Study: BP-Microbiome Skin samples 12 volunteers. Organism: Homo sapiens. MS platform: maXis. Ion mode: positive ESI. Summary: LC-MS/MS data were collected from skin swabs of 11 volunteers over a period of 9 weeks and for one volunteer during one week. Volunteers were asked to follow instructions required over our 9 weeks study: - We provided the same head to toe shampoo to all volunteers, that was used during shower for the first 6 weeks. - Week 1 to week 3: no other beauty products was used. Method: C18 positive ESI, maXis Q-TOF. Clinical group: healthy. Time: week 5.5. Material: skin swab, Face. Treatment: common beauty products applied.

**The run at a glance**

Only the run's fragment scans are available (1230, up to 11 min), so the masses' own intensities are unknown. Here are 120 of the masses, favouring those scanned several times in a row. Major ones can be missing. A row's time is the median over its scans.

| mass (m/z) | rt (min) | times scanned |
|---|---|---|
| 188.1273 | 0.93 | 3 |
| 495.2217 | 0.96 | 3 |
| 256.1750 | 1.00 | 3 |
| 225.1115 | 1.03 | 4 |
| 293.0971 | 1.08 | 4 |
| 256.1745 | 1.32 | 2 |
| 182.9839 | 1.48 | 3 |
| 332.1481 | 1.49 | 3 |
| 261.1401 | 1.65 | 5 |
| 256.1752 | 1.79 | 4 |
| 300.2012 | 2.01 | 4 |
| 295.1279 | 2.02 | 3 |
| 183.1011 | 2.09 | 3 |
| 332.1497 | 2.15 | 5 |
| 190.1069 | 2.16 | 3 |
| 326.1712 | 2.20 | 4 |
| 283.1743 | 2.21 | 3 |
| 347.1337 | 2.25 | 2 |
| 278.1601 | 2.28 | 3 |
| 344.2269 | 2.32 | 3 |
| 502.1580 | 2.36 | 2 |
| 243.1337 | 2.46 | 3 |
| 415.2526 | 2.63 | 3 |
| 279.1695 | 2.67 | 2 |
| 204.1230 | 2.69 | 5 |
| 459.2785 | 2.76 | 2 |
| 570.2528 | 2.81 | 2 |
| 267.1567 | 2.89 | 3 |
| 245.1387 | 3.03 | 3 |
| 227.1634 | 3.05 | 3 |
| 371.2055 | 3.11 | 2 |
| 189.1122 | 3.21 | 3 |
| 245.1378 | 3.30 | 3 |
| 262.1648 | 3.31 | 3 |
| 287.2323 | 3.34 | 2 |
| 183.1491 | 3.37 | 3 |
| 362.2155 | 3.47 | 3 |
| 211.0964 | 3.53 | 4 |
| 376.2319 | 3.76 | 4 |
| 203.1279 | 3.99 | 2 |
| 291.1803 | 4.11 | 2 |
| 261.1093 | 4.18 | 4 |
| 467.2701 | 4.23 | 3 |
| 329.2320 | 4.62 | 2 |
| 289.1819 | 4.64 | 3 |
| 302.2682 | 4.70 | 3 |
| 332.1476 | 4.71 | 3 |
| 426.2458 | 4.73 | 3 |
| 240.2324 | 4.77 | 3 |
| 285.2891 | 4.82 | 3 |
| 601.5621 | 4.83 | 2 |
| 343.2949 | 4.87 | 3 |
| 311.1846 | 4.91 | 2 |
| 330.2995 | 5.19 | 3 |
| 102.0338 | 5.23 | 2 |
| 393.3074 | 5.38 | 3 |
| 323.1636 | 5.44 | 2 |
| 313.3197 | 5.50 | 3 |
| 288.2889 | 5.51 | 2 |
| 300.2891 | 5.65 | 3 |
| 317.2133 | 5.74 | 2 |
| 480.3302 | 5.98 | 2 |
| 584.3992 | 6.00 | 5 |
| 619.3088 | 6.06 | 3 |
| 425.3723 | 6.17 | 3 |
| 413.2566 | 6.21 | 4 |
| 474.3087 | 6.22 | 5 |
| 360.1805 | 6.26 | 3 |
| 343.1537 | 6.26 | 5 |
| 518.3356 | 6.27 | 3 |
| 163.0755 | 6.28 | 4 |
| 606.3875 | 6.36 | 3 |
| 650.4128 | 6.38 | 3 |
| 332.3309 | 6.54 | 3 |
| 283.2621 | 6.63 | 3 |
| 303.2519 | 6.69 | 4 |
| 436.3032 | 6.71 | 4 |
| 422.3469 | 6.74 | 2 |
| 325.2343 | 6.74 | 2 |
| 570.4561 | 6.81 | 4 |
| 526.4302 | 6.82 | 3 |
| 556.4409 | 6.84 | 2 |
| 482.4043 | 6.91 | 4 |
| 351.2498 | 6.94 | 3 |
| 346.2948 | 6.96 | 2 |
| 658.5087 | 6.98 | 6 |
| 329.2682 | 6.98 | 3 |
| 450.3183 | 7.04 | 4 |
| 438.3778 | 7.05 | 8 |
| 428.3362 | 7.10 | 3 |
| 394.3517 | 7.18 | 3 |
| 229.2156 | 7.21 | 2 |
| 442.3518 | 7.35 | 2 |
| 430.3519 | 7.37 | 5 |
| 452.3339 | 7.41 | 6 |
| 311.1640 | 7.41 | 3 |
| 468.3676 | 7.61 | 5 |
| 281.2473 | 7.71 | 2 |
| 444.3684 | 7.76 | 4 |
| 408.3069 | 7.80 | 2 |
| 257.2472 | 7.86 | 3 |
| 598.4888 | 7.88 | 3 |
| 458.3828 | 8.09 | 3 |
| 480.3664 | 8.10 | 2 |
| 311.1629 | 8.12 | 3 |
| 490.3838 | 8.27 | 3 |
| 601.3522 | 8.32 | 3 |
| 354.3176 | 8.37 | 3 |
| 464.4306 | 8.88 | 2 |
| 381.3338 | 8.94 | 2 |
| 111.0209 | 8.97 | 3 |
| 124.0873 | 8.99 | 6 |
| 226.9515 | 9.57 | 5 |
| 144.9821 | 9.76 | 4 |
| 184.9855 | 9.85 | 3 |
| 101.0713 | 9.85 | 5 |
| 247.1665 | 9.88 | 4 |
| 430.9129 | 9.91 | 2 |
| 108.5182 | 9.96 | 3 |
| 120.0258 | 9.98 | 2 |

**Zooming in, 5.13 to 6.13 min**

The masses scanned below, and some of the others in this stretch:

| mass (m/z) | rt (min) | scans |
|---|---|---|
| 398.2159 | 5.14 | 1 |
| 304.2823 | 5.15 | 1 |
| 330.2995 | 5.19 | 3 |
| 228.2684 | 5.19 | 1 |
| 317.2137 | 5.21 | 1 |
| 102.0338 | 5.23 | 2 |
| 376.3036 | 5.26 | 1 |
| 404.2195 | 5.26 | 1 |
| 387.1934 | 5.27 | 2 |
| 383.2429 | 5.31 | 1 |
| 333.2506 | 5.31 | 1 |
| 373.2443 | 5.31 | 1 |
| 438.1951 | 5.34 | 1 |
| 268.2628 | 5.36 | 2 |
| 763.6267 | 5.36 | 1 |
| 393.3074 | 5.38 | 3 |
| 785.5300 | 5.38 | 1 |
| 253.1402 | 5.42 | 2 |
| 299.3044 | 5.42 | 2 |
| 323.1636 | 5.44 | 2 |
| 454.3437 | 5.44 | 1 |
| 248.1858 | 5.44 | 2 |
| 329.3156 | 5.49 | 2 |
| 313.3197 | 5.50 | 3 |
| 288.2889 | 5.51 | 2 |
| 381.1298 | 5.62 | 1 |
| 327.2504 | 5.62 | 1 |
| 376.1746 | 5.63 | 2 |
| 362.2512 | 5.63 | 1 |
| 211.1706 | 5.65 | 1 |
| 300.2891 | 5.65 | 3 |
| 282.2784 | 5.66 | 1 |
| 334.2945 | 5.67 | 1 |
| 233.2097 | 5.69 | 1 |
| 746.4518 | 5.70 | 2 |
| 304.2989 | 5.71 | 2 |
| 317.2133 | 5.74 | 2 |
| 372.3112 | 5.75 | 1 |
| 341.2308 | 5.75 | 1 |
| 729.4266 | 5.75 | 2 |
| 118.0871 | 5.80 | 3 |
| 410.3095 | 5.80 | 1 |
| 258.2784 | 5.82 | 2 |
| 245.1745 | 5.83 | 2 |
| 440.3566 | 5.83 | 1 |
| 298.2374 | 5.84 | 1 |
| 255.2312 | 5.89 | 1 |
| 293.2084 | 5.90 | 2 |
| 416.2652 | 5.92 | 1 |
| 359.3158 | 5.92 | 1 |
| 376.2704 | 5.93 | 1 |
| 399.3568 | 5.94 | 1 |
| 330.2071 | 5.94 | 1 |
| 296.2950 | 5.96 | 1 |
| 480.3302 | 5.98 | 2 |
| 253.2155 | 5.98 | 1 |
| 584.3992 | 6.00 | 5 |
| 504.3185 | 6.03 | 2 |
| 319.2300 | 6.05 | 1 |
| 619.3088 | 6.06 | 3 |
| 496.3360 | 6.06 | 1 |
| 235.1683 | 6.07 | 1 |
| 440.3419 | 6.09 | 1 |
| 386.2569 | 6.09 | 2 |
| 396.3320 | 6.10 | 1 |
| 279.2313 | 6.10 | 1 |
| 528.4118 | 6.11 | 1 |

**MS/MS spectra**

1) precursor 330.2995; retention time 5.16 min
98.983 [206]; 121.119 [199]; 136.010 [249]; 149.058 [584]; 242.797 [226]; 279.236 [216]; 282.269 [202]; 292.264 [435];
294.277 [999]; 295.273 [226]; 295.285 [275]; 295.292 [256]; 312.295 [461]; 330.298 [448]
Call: Best ion formula, uncertain: C19H40NO3+. Some main peaks are unassigned, so the spectrum may be mixed.

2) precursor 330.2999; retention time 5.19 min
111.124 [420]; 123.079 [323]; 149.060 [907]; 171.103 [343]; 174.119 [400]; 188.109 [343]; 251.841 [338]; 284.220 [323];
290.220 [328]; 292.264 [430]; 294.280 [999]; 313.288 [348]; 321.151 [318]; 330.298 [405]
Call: Best ion formula, uncertain: C19H40NO3+. Some main peaks are unassigned, so the spectrum may be mixed.

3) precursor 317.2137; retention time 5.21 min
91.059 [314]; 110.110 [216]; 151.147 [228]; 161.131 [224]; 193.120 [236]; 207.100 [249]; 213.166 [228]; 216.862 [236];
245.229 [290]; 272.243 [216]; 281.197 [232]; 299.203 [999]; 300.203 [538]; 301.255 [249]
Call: Neutral losses: H2O to 299.203.

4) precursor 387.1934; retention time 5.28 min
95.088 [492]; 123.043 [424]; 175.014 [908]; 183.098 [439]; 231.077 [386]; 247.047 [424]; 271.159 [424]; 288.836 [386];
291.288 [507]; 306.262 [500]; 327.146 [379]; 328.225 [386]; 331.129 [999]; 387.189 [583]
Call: [M+H]+ of C21H26N2O5; best candidate, uncertain: C#CCCCCC(=O)NC(=O)CC(NC(=O)CCc1ccc(C)cc1)C(=O)O. This scan alone may not settle the call. Estimated probability 0.65.
Ranked candidates for C21H26N2O5 [M+H]+:
  C#CCCCCC(=O)NC(=O)CC(NC(=O)CCc1ccc(C)cc1)C(=O)O 65%
  something else 35%

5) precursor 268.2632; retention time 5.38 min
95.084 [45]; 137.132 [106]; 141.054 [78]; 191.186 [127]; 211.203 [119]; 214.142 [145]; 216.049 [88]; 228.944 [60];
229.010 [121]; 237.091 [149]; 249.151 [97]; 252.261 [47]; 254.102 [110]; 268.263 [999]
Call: Best ion formula, uncertain: C17H34NO+. This scan alone may not settle the call.

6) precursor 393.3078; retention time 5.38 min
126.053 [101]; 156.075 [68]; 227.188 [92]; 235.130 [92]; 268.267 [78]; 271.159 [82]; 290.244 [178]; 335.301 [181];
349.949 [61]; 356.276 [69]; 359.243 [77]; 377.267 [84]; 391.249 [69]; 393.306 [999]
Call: Best ion formula, uncertain: C21H42N2NaO3+. Another ion of the same compound would help confirm this.

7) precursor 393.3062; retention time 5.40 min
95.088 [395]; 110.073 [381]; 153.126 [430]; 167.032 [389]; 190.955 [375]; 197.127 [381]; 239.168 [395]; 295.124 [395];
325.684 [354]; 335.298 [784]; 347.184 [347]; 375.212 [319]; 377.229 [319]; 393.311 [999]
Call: Best ion formula, uncertain: C21H42N2NaO3+. Another ion of the same compound would help confirm this. Some main peaks are unassigned, so the spectrum may be mixed.

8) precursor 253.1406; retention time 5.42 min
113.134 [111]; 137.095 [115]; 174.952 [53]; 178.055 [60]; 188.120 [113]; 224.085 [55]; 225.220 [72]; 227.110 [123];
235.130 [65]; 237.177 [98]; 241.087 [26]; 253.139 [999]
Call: Best ion formula, uncertain: C12H22NaO4+. Another ion of the same compound would help confirm this.

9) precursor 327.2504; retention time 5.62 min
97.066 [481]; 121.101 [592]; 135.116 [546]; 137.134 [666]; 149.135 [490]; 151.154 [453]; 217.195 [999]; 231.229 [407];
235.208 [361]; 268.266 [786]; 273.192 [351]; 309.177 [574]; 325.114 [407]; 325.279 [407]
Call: Fragments with one fitting formula: 121.101 C9H13+, 97.066 C6H9O+.

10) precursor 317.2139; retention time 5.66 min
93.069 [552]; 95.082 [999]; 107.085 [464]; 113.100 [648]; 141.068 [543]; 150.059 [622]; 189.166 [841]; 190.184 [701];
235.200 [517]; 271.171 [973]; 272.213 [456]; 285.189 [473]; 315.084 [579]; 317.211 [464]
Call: Neutral losses: CH4O to 285.189, C2H6O to 271.171.

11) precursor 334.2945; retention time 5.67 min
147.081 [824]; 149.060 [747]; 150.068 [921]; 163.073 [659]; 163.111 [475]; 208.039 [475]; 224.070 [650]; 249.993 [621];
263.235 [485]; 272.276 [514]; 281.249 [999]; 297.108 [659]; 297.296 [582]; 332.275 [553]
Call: Best ion formula, uncertain: C18H40NO4+. This scan alone may not settle the call. Some main peaks are unassigned, so the spectrum may be mixed.

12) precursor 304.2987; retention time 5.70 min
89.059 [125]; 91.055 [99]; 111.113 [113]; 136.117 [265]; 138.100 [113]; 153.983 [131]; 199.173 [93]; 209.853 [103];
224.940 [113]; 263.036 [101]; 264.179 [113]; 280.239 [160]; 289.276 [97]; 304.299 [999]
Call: Best ion formula, uncertain: C21H38N+. This scan alone may not settle the call.

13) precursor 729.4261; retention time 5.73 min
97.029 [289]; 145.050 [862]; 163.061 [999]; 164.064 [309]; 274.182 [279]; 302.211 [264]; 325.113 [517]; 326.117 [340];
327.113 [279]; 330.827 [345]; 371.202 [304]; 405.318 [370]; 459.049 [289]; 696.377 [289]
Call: Neutral losses: C12H20O10 to 405.318.

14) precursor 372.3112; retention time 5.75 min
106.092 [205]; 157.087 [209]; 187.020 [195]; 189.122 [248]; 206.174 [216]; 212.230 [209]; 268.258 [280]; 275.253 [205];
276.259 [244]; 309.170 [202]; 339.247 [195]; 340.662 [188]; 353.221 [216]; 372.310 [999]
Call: Best ion formula, uncertain: C21H42NO4+. This scan alone may not settle the call. Some main peaks are unassigned, so the spectrum may be mixed.

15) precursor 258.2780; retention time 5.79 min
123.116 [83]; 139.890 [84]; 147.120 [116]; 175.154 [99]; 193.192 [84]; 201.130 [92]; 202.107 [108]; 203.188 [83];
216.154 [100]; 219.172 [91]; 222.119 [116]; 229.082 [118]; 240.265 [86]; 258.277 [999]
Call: Best ion formula, uncertain: C16H36NO+. This scan alone may not settle the call.

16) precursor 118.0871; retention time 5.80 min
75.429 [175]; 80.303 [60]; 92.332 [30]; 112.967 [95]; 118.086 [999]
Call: Best ion formula, uncertain: C5H12NO2+. This scan alone may not settle the call.

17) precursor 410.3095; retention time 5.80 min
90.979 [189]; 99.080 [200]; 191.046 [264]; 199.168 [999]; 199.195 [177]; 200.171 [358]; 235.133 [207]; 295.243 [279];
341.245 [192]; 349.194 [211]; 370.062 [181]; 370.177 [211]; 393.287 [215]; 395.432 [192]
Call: Ion formula C20H44NO7+; adduct and structure open. This scan alone may not settle the call. Some main peaks are unassigned, so the spectrum may be mixed.

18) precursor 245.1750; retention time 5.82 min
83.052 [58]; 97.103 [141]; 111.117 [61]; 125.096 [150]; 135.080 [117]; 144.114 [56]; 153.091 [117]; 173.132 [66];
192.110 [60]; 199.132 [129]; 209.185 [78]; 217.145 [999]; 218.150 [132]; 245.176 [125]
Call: Fragments: 217.145 C11H21O4+, 199.132 C11H19O3+, 173.132 C13H17+, 125.096 C8H13O+, 111.117 C8H15+. [M+H]+ of C13H24O4; best candidate, uncertain: Diethyl azelate, CCOC(=O)CCCCCCCC(=O)OCC. Estimated probability 0.52. Class: Fatty Acyls.
Ranked candidates for C13H24O4 [M+H]+:
  Diethyl azelate, CCOC(=O)CCCCCCCC(=O)OCC 52%
  diethyl 2-methyloctanedioate, CCOC(=O)CCCCCC(C)C(=O)OCC 3%
  something else 45%

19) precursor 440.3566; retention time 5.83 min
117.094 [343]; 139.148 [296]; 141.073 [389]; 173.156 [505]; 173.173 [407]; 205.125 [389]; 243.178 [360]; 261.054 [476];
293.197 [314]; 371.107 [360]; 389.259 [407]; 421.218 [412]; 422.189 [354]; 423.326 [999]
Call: Fragments with one fitting formula: 139.148 C10H19+.

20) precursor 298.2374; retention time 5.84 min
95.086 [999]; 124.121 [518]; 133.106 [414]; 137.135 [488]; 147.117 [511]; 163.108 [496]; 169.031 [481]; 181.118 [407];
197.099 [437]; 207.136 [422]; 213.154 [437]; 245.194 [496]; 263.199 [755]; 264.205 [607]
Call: Fragment formulas: 263.199 C17H27O2+, 147.117 C11H15+, 95.086 C7H11+. Best ion formula, uncertain: C17H32NO3+. Some main peaks are unassigned, so the spectrum may be mixed.

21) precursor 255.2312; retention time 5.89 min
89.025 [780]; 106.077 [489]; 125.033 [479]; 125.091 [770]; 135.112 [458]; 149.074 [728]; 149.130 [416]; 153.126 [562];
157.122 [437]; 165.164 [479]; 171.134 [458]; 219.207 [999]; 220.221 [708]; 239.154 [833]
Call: Best ion formula, uncertain: C16H31O2+. This scan alone may not settle the call. Some main peaks are unassigned, so the spectrum may be mixed.

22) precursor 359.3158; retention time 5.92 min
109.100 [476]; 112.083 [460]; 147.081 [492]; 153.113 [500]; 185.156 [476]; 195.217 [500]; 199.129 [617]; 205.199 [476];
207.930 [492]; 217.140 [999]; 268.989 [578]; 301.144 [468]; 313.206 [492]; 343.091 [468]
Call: Best ion formula, uncertain: C21H43O4+. This spectrum alone may not be enough to confirm it. Some main peaks are unassigned, so the spectrum may be mixed.

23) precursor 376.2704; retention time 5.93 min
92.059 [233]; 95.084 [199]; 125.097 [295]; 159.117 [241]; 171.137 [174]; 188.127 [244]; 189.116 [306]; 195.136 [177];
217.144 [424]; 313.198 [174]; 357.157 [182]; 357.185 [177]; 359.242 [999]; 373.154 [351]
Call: Best ion formula, uncertain: C19H38NO6+. Another ion of the same compound would help confirm this. Estimated probability 0.52.

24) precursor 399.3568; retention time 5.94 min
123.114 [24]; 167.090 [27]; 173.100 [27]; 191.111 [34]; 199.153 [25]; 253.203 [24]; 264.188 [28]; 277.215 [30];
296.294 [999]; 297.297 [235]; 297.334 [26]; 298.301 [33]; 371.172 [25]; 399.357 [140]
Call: Likely pendecamaine, CCCCCCCCCCCCCCCC(=O)NCCC[N+](C)(C)CC(=O)[O-] or a close isomer (C23H46N2O3, [M+H]+). This scan alone may not settle the call. Estimated probability 0.75.

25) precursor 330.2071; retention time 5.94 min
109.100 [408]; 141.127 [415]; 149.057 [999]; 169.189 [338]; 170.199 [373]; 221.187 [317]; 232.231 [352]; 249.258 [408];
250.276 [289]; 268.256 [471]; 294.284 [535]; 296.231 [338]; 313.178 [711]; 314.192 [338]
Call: Best ion formula, uncertain: C20H28NO3+. Some main peaks are unassigned, so the spectrum may be mixed.

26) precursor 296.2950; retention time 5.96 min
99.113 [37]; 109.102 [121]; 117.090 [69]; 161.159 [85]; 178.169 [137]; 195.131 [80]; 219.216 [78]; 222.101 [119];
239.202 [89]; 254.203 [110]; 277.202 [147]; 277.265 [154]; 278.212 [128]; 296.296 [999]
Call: Best ion formula, uncertain: C19H38NO+. This scan alone may not settle the call.

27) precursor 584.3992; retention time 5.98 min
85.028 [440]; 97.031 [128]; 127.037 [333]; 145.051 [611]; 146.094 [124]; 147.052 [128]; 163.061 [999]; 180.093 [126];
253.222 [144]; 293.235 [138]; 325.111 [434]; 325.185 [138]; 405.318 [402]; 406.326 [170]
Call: Assigned ions: 163.061 C6H11O5+, 145.051 C6H9O4+, 85.028 C4H5O2+. Best ion formula, uncertain: C28H58NO11+. Estimated probability 0.58.
Ranked candidates for C28H54O11 [M+NH4]+:
  CCCCCCCCCCCCCCCCOC1OC(CO)C(OC2OC(CO)C(O)C(O)C2O)C(O)C1O 20%
  CCCCCCCCCCCCCCCCOC1OC(CO)C(O)C(O)C1OC1OC(CO)C(O)C(O)C1O 15%
  CC(C)CCCC(C)CCCC(C)CCCOC1OC(COC2OC(CO)C(O)C(O)C2O)C(O)C(O)C1O 6%
  CCCCCCCCCCCCCCCCOC1OC(COC2OC(CO)C(O)C(O)C2O)C(O)C(O)C1O 5%
  CCC(CCCC(C)CCCC(C)C)CCOC1OC(COC2OC(CO)C(O)C(O)C2O)C(O)C(O)C1O 4%
  something else 50%

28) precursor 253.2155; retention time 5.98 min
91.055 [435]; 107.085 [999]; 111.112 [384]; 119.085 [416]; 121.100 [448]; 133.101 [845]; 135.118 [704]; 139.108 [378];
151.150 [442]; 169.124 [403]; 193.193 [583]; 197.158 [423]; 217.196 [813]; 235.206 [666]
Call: Ion formula C16H29O2+; adduct and structure open. Some main peaks are unassigned, so the spectrum may be mixed.

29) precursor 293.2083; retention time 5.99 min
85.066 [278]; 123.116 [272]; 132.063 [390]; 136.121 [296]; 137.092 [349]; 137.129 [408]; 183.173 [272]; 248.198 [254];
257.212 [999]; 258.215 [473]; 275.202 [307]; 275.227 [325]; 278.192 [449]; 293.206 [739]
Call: Best ion formula, uncertain: C16H30NaO3+. Another ion of the same compound would help confirm this.

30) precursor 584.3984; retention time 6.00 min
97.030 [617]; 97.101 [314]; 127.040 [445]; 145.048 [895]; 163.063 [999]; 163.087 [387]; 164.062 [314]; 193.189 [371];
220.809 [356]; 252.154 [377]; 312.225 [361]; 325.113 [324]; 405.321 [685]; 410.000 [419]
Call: Assigned product ions: 405.321 C22H45O6+, 145.048 C6H9O4+, 127.040 C6H7O3+. Best ion formula, uncertain: C28H58NO11+. Some main peaks are unassigned, so the spectrum may be mixed.

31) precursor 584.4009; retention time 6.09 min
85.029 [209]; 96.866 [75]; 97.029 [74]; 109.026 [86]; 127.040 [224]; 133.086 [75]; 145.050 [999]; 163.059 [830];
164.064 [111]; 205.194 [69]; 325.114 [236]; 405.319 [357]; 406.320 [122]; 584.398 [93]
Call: Assigned ions: 405.319 C22H45O6+, 163.059 C6H11O5+, 145.050 C6H9O4+, 127.040 C6H7O3+. Best ion formula, uncertain: C28H58NO11+. Estimated probability 0.58.
Ranked candidates for C28H54O11 [M+NH4]+:
  CCCCCCCCCCCCCCCCOC1OC(CO)C(OC2OC(CO)C(O)C(O)C2O)C(O)C1O 19%
  CCCCCCCCCCCCCCCCOC1OC(CO)C(O)C(O)C1OC1OC(CO)C(O)C(O)C1O 13%
  CC(C)CCCC(C)CCCC(C)CCCOC1OC(COC2OC(CO)C(O)C(O)C2O)C(O)C(O)C1O 6%
  CCC(CCCC(C)CCCC(C)C)CCOC1OC(COC2OC(CO)C(O)C(O)C2O)C(O)C(O)C1O 5%
  CCCCCCCCCCCCCCCCOC1OC(COC2OC(CO)C(O)C(O)C2O)C(O)C(O)C1O 4%
  something else 53%

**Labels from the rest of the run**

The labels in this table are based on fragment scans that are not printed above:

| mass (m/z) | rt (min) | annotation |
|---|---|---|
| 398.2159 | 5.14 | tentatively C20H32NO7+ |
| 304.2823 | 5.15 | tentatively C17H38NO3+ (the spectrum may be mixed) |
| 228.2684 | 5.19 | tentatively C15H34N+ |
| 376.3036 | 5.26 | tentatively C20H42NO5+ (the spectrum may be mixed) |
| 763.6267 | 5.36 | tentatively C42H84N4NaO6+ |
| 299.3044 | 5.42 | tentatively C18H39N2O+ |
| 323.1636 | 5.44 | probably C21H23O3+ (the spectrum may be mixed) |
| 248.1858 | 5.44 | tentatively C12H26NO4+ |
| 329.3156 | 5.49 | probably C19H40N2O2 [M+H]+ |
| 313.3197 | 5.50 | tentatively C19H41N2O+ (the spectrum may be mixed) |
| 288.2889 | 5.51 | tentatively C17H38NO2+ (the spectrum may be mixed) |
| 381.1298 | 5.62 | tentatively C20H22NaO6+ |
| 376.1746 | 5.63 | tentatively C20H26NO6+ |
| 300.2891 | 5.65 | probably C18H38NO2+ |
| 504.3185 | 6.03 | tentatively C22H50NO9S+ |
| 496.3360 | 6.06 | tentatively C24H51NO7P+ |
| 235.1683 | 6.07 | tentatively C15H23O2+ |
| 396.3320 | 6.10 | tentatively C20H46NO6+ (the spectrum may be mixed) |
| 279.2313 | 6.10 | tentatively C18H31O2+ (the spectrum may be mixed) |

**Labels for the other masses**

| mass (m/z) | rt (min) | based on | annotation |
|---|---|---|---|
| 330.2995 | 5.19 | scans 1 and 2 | tentatively C19H40NO3+ (the spectrum may be mixed) |
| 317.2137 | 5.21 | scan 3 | no label |
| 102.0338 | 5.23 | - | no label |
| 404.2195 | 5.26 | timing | probably [M+NH4]+ of the molecule that gives 387.1934 (C21H26N2O5) |
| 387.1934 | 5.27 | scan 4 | tentatively C#CCCCCC(=O)NC(=O)CC(NC(=O)CCc1ccc(C)cc1)C(=O)O, C21H26N2O5 [M+H]+ |
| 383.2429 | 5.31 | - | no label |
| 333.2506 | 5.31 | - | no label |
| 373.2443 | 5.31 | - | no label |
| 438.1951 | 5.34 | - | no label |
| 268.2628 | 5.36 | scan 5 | tentatively C17H34NO+ |
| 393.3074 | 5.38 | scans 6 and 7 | tentatively C21H42N2NaO3+ |
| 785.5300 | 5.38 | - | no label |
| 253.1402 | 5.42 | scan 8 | tentatively C12H22NaO4+ |
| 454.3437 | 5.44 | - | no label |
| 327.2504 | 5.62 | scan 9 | no label |
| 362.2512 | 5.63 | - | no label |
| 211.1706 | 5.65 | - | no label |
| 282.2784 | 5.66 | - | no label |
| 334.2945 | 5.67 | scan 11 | tentatively C18H40NO4+ (the spectrum may be mixed) |
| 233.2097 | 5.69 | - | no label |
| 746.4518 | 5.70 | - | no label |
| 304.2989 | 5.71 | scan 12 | tentatively C21H38N+ |
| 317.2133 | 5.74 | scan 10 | no label |
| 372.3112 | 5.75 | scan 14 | tentatively C21H42NO4+ (the spectrum may be mixed) |
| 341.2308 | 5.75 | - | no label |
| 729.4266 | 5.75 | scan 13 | no label |
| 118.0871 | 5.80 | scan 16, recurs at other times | tentatively C5H12NO2+ (perhaps background, or a peak's tail) |
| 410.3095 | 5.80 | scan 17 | probably C20H44NO7+ (the spectrum may be mixed) |
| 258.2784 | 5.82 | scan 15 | tentatively C16H36NO+ |
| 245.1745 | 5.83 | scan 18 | tentatively Diethyl azelate, C13H24O4 [M+H]+, usually a lab contaminant |
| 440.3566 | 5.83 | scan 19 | no label |
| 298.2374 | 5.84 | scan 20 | tentatively C17H32NO3+ (the spectrum may be mixed) |
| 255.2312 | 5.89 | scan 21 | tentatively C16H31O2+ (the spectrum may be mixed) |
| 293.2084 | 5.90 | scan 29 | tentatively C16H30NaO3+ |
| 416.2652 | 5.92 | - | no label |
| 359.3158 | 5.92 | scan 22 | tentatively C21H43O4+ (the spectrum may be mixed) |
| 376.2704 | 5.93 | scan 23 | tentatively C19H38NO6+ |
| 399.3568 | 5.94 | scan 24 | likely pendecamaine or an isomer, C23H46N2O3 [M+H]+, usually a lab contaminant |
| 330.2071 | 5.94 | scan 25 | tentatively C20H28NO3+ (the spectrum may be mixed) |
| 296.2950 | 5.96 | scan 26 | tentatively C19H38NO+ |
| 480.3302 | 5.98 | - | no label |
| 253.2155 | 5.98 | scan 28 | probably C16H29O2+ (the spectrum may be mixed) |
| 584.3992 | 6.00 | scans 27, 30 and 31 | tentatively C28H58NO11+ |
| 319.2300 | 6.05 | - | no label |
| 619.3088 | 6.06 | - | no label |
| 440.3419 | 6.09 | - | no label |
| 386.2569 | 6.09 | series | probably a PEG-type polymer or detergent, in a series 44.026 Da apart in neutral mass |
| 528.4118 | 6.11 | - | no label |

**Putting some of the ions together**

- At 5.27 min, 2 masses probably come from one molecule, tentatively C#CCCCCC(=O)NC(=O)CC(NC(=O)CCc1ccc(C)cc1)C(=O)O (C21H26N2O5): 387.1934 [M+H]+ and 404.2195 [M+NH4]+.